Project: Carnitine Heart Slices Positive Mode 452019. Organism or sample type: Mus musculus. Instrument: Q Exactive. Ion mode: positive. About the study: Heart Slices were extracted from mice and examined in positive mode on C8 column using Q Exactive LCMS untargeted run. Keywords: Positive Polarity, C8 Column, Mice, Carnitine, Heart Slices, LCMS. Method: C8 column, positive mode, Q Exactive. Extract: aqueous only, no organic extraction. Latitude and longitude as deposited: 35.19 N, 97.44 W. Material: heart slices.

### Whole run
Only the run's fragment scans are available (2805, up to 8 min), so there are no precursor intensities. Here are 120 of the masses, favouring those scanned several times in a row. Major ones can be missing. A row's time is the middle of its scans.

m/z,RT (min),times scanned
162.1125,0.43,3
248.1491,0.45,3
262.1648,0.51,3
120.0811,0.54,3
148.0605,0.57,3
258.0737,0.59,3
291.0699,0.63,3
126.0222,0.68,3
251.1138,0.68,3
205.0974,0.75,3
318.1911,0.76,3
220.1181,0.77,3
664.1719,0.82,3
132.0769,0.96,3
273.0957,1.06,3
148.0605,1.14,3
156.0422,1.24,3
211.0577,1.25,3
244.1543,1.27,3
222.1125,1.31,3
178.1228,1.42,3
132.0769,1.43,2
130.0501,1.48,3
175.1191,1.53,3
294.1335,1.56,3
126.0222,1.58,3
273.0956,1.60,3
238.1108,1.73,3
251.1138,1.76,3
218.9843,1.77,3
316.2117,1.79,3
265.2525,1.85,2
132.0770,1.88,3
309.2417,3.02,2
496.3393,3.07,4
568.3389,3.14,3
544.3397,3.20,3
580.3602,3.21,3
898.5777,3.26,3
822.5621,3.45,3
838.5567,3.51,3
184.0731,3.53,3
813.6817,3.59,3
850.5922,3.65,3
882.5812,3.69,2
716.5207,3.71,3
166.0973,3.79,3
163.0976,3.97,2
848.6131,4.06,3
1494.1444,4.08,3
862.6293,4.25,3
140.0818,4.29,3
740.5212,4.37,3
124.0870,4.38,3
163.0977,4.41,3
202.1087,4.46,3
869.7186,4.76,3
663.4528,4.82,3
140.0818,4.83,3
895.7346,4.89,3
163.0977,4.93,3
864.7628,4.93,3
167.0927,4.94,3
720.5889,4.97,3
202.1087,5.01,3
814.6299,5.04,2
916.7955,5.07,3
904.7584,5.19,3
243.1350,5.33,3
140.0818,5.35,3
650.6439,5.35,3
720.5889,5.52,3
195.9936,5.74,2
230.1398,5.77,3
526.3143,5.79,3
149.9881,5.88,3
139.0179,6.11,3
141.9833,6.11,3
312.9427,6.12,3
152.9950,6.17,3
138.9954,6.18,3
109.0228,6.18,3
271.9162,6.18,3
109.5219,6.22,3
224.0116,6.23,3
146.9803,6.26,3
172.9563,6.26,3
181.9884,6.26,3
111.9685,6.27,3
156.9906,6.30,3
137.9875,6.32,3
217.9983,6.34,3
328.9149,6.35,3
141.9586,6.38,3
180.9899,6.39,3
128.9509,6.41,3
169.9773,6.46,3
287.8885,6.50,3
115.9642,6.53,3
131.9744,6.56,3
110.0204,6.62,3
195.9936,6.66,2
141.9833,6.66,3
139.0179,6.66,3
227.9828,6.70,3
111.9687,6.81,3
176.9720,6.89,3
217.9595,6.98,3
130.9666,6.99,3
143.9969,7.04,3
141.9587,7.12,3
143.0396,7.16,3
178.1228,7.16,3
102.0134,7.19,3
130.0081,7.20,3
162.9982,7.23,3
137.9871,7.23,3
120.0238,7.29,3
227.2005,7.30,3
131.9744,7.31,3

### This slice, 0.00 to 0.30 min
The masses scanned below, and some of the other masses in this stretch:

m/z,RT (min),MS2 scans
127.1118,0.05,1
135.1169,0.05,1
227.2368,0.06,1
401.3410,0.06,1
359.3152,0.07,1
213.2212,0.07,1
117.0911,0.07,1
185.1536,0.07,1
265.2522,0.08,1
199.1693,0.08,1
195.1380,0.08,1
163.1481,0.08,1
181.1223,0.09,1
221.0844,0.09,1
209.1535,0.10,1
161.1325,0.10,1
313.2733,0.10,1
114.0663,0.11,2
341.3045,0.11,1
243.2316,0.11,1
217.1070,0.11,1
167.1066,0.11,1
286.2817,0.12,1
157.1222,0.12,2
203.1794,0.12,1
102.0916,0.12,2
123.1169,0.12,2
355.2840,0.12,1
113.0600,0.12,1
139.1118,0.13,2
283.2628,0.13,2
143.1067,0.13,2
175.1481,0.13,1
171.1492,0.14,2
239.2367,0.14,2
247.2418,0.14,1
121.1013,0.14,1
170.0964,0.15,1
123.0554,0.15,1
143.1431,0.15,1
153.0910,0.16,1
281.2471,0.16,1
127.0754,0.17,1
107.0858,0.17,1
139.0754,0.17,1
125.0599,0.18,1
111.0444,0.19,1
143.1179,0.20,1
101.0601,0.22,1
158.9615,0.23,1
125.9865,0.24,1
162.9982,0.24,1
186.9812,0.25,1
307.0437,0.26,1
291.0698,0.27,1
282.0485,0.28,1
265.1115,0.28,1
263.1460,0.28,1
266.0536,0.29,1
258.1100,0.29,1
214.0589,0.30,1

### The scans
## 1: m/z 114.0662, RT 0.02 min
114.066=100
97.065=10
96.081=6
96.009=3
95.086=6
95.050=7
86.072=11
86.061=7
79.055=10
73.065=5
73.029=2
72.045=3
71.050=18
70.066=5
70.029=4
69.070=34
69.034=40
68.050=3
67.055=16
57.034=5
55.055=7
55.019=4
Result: Likely formula C4H7N3O ([M+H]+, ion C4H8N3O+).

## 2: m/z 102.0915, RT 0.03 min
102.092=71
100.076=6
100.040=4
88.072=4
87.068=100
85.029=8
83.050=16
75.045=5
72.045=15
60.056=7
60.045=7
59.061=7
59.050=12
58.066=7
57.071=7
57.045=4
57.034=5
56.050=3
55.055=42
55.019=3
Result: Ion formula probably C5H12NO+.
Peaks:
  55.055: C4H7+ loss of CH5NO
  57.034: C3H5O+ loss of C2H7N
  57.071: C4H9+ loss of CH3NO
  58.066: C3H8N+ loss of C2H4O
  59.050: C3H7O+ loss of C2H5N
  60.045: C2H6NO+ loss of C3H6
  72.045: C3H6NO+ loss of C2H6
  102.092: precursor

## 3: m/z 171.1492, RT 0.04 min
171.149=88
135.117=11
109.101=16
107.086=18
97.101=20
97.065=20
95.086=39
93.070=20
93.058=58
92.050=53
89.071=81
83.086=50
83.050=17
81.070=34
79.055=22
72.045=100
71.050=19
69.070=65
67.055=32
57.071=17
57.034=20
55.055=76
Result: Ion formula probably C9H19N2O+.
Peaks:
  55.055: C4H7+
  57.034: C3H5O+
  57.071: C4H9+
  67.055: C5H7+
  69.070: C5H9+
  71.050: C4H7O+
  72.045: C3H6NO+ loss of C6H13N
  79.055: C6H7+
  81.070: C6H9+ loss of C3H10N2O
  83.050: C5H7O+ loss of C4H12N2
  83.086: C6H11+ loss of C3H8N2O
  89.071: C3H9N2O+ loss of C6H10
  92.050: C6H6N+
  93.058: C6H7N+•
  93.070: C7H9+
  95.086: C7H11+ loss of C2H8N2O
  97.065: C6H9O+ loss of C3H10N2
  97.101: C7H13+ loss of C2H6N2O
  107.086: C8H11+
  109.101: C8H13+ loss of CH6N2O
  171.149: precursor

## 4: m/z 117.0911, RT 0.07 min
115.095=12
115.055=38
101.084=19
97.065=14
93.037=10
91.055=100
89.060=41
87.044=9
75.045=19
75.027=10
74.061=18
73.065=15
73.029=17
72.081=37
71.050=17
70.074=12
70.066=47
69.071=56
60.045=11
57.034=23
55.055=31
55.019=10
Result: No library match. No confident formula. Precursor loses C2H4 to 89.060, C3H6 to 75.045, C2H6O to 71.050. By mass alone: 89.060 C4H9O2+, 87.044 C4H7O2+, 75.045 C3H7O2+, 74.061 C3H8NO+, 73.065 C4H9O+, 73.029 C3H5O2+, 72.081 C4H10N+, 71.050 C4H7O+, 70.066 C4H8N+, 69.071 C5H9+, 60.045 C2H6NO+, 57.034 C3H5O+, 55.055 C4H7+.

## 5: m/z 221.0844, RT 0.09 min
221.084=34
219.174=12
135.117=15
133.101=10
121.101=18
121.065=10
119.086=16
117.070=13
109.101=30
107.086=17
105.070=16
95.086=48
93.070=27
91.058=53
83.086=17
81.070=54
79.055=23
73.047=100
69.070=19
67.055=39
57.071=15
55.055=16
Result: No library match. No confident formula. By mass alone: 133.101 C10H13+, 119.086 C9H11+, 117.070 C9H9+, 109.101 C8H13+, 107.086 C8H11+, 105.070 C8H9+, 95.086 C7H11+, 93.070 C7H9+, 83.086 C6H11+, 81.070 C6H9+, 79.055 C6H7+, 69.070 C5H9+, 67.055 C5H7+, 57.071 C4H9+, 55.055 C4H7+.

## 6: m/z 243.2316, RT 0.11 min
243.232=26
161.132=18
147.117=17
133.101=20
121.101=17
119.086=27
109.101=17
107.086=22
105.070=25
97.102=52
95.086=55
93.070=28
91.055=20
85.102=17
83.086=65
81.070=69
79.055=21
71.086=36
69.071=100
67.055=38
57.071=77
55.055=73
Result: Tentatively Pentadecanoic acid, CCCCCCCCCCCCCCC(=O)O or a related isomer (C15H30O2, [M+H]+). Class: Fatty Acyls.
Possible structures for C15H30O2 [M+H]+ (probability):
  Pentadecanoic acid, CCCCCCCCCCCCCCC(=O)O, p=0.17
  something else, p=0.83
Peaks:
  55.055: C4H7+
  57.071: C4H9+
  67.055: C5H7+
  69.071: C5H9+
  71.086: C5H11+
  79.055: C6H7+
  81.070: C6H9+
  83.086: C6H11+
  85.102: C6H13+
  93.070: C7H9+
  95.086: C7H11+
  97.102: C7H13+
  107.086: C8H11+
  109.101: C8H13+
  121.101: C9H13+
  243.232: precursor

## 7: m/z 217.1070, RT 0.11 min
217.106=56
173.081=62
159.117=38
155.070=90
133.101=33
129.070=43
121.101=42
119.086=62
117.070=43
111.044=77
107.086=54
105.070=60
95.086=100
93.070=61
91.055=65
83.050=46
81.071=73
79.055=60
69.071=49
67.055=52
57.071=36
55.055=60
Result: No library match. Ranked ion formulas (unconfirmed): C10H17O5+, score 0.89. Assuming C10H17O5+: fragments: 173.081 C8H13O4+, 155.070 C8H11O3+, 121.101 C9H13+, 119.086 C9H11+, 117.070 C9H9+, 111.044 C6H7O2+, 107.086 C8H11+, 105.070 C8H9+, 95.086 C7H11+, 93.070 C7H9+, 91.055 C7H7+, 83.050 C5H7O+, 81.071 C6H9+, 79.055 C6H7+, 69.071 C5H9+, 67.055 C5H7+, 57.071 C4H9+, 55.055 C4H7+. Precursor loses C6H10O5 to 55.055.

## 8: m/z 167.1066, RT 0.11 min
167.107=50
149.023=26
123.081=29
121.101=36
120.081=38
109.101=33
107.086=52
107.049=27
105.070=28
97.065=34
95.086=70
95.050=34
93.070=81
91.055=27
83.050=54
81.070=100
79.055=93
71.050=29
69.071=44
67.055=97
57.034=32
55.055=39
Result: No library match. No confident formula. Precursor loses CH2O2 to 121.101, C2H4O2 to 107.086. By mass alone: 121.101 C9H13+, 120.081 C8H10N+, 109.101 C8H13+, 107.086 C8H11+, 107.049 C7H7O+, 105.070 C8H9+, 97.065 C6H9O+, 95.086 C7H11+, 95.050 C6H7O+, 93.070 C7H9+, 91.055 C7H7+, 83.050 C5H7O+, 81.070 C6H9+, 79.055 C6H7+, 71.050 C4H7O+, 69.071 C5H9+, 67.055 C5H7+, 57.034 C3H5O+, 55.055 C4H7+.

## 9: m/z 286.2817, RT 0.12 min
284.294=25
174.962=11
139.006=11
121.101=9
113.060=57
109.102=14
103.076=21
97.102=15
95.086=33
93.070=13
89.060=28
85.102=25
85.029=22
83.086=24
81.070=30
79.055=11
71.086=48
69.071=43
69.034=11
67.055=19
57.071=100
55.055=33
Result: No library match. No confident formula. By mass alone: 85.102 C6H13+, 85.029 C4H5O2+, 83.086 C6H11+, 81.070 C6H9+, 79.055 C6H7+, 71.086 C5H11+, 69.071 C5H9+, 69.034 C4H5O+, 67.055 C5H7+, 57.071 C4H9+, 55.055 C4H7+.

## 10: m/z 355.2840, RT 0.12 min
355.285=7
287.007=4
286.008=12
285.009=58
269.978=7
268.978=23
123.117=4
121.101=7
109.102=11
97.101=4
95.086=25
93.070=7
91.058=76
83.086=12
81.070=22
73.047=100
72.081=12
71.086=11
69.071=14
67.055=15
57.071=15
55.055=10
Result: The ion is C21H39O4+. Much of the strong signal is not assigned to this ion.

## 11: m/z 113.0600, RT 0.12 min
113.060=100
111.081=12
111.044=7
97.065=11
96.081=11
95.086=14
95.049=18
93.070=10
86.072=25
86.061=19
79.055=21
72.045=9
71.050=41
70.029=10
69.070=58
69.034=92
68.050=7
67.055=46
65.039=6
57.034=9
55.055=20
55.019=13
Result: Ion formula probably C6H9O2+. May be an in-source fragment.
Peaks:
  55.019: C3H3O+ loss of C3H6O
  55.055: C4H7+ loss of C2H2O2
  57.034: C3H5O+ loss of C3H4O
  65.039: C5H5+ loss of CH4O2
  67.055: C5H7+ loss of CH2O2
  69.034: C4H5O+ loss of C2H4O
  69.070: C5H9+ loss of CO2
  71.050: C4H7O+ loss of C2H2O
  95.049: C6H7O+ loss of H2O
  113.060: precursor

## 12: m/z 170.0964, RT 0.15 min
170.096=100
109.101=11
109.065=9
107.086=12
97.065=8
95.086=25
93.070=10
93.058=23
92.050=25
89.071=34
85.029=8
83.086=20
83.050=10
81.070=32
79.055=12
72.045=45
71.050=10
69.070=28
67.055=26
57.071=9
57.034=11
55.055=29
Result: The ion is C12H12N+.

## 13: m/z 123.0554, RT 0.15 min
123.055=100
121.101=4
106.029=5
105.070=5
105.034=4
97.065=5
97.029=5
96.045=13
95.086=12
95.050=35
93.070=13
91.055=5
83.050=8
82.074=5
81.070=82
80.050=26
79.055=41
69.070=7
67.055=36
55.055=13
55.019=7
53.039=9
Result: The ion is C6H7N2O+.

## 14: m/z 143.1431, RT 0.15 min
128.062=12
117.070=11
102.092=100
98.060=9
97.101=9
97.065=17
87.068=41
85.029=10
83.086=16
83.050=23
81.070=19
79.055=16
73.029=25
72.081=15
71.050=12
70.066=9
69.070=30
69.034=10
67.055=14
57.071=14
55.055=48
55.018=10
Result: Likely formula C9H18O ([M+H]+, ion C9H19O+). Much of the strong signal is not assigned to this ion.

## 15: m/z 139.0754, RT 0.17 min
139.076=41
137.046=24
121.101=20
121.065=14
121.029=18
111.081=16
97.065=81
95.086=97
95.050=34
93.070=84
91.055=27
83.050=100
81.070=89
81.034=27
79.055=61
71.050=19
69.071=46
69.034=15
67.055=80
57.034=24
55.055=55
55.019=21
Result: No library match. No confident formula. Precursor loses C2H2O to 97.065, CO2 to 95.086, CH2O2 to 93.070, C2H4O2 to 79.055. By mass alone: 121.065 C8H9O+, 111.081 C7H11O+, 97.065 C6H9O+, 95.086 C7H11+, 95.050 C6H7O+, 93.070 C7H9+, 91.055 C7H7+, 83.050 C5H7O+, 81.070 C6H9+, 81.034 C5H5O+, 79.055 C6H7+, 71.050 C4H7O+, 69.071 C5H9+, 69.034 C4H5O+, 67.055 C5H7+, 57.034 C3H5O+, 55.055 C4H7+, 55.019 C3H3O+.

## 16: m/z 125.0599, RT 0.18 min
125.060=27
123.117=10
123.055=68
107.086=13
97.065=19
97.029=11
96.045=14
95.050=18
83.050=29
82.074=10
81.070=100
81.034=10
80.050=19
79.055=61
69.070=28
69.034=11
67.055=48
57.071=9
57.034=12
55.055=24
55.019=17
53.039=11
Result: Likely formula C7H8O2 ([M+H]+, ion C7H9O2+).
Possible structures for C7H8O2 [M+H]+ (probability):
  Gastrodigenin, OCc1ccc(O)cc1, p=0.08
  Methylhydroquinone, Cc1cc(O)ccc1O, p=0.07
  3-hydroxybenzyl alcohol, OCc1cccc(O)c1, p=0.04
  Salicyl alcohol, OCc1ccccc1O, p=0.03
  something else, p=0.78
Peaks:
  53.039: C4H5+ loss of C3H4O2
  55.019: C3H3O+ loss of C4H6O
  55.055: C4H7+ loss of C3H2O2
  57.034: C3H5O+ loss of C4H4O
  67.055: C5H7+ loss of C2H2O2
  69.034: C4H5O+ loss of C3H4O
  69.070: C5H9+ loss of C2O2
  79.055: C6H7+ loss of CH2O2
  81.034: C5H5O+ loss of C2H4O
  81.070: C6H9+ loss of CO2
  83.050: C5H7O+ loss of C2H2O
  95.050: C6H7O+ loss of CH2O
  97.029: C5H5O2+ loss of C2H4
  97.065: C6H9O+ loss of CO
  125.060: precursor

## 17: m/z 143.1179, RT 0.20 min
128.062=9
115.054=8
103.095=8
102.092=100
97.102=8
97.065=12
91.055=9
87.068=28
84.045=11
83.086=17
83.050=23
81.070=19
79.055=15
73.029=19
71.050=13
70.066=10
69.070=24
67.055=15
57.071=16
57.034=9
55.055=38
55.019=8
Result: Ion formula probably C7H15N2O+.
Peaks:
  55.019: C3H3O+ loss of C4H12N2
  55.055: C4H7+ loss of C3H8N2O
  57.034: C3H5O+ loss of C4H10N2
  57.071: C4H9+ loss of C3H6N2O
  67.055: C5H7+ loss of C2H8N2O
  69.070: C5H9+ loss of C2H6N2O
  70.066: C4H8N+ loss of C3H7NO
  71.050: C4H7O+ loss of C3H8N2
  79.055: C6H7+
  81.070: C6H9+ loss of CH6N2O
  83.050: C5H7O+ loss of C2H8N2
  83.086: C6H11+ loss of CH4N2O
  84.045: C4H6NO+ loss of C3H9N
  97.065: C6H9O+ loss of CH6N2
  102.092: C5H12NO+ loss of C2H3N

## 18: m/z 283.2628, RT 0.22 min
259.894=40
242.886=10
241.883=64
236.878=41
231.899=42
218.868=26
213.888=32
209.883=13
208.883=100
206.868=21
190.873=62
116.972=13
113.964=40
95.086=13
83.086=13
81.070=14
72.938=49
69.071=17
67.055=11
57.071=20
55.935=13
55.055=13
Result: Likely inorganic or metal-containing ion.

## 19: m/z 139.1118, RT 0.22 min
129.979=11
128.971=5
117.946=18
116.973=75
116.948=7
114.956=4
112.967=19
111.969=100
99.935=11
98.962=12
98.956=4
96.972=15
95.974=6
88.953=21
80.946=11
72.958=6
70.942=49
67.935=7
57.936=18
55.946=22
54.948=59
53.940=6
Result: Likely inorganic or metal-containing ion.

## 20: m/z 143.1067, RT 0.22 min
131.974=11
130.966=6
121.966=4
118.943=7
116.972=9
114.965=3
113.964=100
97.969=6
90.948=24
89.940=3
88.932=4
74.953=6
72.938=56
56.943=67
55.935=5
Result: Likely inorganic or metal-containing ion.

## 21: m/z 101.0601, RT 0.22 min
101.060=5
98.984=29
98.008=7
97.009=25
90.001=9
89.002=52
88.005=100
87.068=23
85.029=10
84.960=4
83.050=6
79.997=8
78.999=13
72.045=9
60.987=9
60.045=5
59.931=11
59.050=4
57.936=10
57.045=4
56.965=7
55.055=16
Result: Likely formula C5H8O2 ([M+H]+, ion C5H9O2+). Much of the strong signal is not assigned to this ion.

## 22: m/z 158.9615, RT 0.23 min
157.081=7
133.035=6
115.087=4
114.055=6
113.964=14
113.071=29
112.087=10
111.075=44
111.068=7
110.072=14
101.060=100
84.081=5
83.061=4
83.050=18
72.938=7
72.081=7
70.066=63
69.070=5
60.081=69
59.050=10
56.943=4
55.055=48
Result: Likely salt cluster ion. This scan alone may not settle the call.

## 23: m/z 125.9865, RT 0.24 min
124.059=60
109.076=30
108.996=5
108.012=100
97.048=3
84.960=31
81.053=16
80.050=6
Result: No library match. No confident formula.

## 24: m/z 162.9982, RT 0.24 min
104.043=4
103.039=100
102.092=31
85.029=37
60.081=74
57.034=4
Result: Likely inorganic or metal-containing ion. This scan alone may not settle the call.

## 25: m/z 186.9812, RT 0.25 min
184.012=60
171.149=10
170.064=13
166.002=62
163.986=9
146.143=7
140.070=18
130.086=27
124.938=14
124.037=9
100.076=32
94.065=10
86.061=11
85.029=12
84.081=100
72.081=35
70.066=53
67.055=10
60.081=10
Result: Likely inorganic or metal-containing ion. This scan alone may not settle the call.

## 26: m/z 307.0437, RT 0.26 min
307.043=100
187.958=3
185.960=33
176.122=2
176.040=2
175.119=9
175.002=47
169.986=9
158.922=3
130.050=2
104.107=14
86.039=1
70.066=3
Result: Likely Inosine, O=c1nc[nH]c2c1ncn2C1OC(CO)C(O)C1O (C10H12N4O5, [M+K]+). This ion alone may not settle the call.
Peaks:
  70.066: C4H8N+
  169.986: C4H5KNO4+
  175.002: C5H4KN4O+
  307.043: precursor

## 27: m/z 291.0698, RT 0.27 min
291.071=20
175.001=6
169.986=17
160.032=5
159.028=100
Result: Appears at about the same time as scan 26, and the two masses fit one molecule, C10H12N4O5, as [M+K]+ there and [M+Na]+ here. Likely Inosine, O=c1nc[nH]c2c1ncn2C1OC(CO)C(O)C1O (C10H12N4O5, [M+Na]+). Class: Purine nucleosides.
Possible structures for C10H12N4O5 [M+Na]+ (probability):
  Inosine, O=c1nc[nH]c2c1ncn2C1OC(CO)C(O)C1O, p=0.74
  Allopurinol riboside, OCC1OC(n2ncc3c(O)ncnc32)C(O)C1O, p=0.04
  something else, p=0.22
Peaks:
  159.028: C5H4N4NaO+
  175.001: C7H4NaO4+
  291.071: precursor

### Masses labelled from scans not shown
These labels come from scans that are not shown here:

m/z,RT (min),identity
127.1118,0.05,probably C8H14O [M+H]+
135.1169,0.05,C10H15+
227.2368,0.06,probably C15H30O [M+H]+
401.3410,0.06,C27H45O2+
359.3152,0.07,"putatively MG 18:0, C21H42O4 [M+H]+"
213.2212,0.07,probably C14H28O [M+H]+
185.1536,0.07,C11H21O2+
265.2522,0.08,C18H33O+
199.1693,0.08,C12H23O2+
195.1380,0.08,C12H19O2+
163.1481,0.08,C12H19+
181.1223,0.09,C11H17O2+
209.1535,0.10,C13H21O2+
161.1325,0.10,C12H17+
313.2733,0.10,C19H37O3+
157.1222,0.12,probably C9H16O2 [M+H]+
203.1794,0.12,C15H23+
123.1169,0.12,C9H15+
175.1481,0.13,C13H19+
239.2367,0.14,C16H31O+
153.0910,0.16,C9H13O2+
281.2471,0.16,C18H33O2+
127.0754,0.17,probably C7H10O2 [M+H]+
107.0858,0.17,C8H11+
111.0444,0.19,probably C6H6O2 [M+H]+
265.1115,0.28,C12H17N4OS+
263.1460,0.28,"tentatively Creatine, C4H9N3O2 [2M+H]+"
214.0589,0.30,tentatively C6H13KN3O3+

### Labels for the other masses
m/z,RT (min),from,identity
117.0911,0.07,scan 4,not assigned
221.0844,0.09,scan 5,not assigned
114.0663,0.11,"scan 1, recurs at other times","probably C4H7N3O [M+H]+ (perhaps background, or a peak's tail)"
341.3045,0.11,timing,probably [M+H-H2O]+ of the molecule that gives 359.3152 (putatively MG 18:0)
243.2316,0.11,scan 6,"tentatively Pentadecanoic acid or an isomer, C15H30O2 [M+H]+"
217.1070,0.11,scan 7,not assigned
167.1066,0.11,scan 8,not assigned
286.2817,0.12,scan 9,not assigned
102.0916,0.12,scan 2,tentatively C5H12NO+
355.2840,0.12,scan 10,probably C21H39O4+ (the spectrum may be mixed)
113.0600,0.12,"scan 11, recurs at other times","tentatively C6H9O2+ (perhaps background, or a peak's tail)"
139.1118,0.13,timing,probably [M+H-H2O]+ of the molecule that gives 157.1222 (C9H16O2)
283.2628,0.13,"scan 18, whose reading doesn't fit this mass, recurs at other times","not assigned (perhaps background, or a peak's tail)"
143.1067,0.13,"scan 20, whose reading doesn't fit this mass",not assigned
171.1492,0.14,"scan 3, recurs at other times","tentatively C9H19N2O+ (perhaps background, or a peak's tail)"
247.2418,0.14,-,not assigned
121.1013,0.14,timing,probably [M+H-2H2O]+ of the molecule that gives 157.1222 (C9H16O2)
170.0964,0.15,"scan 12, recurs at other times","probably C12H12N+ (perhaps background, or a peak's tail)"
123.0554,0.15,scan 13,probably C6H7N2O+
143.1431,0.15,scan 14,probably C9H18O [M+H]+ (the spectrum may be mixed)
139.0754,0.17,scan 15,not assigned
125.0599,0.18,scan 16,probably C7H8O2 [M+H]+
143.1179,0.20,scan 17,tentatively C7H15N2O+
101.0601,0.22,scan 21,probably C5H8O2 [M+H]+ (the spectrum may be mixed)
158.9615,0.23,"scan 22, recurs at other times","probably a salt cluster ion (perhaps background, or a peak's tail)"
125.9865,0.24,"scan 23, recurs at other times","not assigned (perhaps background, or a peak's tail)"
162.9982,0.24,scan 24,probably an inorganic or metal-containing ion
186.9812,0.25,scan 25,probably an inorganic or metal-containing ion
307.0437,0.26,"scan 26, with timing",probably [M+K]+ of the molecule that gives 291.0698 (likely Inosine)
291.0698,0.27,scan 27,"likely Inosine, C10H12N4O5 [M+Na]+"
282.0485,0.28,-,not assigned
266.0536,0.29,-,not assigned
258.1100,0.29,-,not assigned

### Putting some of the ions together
- At 0.07 min, 2 masses probably come from one molecule, putatively MG 18:0 (C21H42O4): 359.3152 [M+H]+ and 341.3045 [M+H-H2O]+.
- At 0.12 min, 3 masses probably come from one molecule, C9H16O2: 157.1222 [M+H]+, 139.1118 [M+H-H2O]+ and 121.1013 [M+H-2H2O]+.
- At 0.27 min, 2 masses probably come from one molecule, likely Inosine (C10H12N4O5): 291.0698 [M+Na]+ and 307.0437 [M+K]+.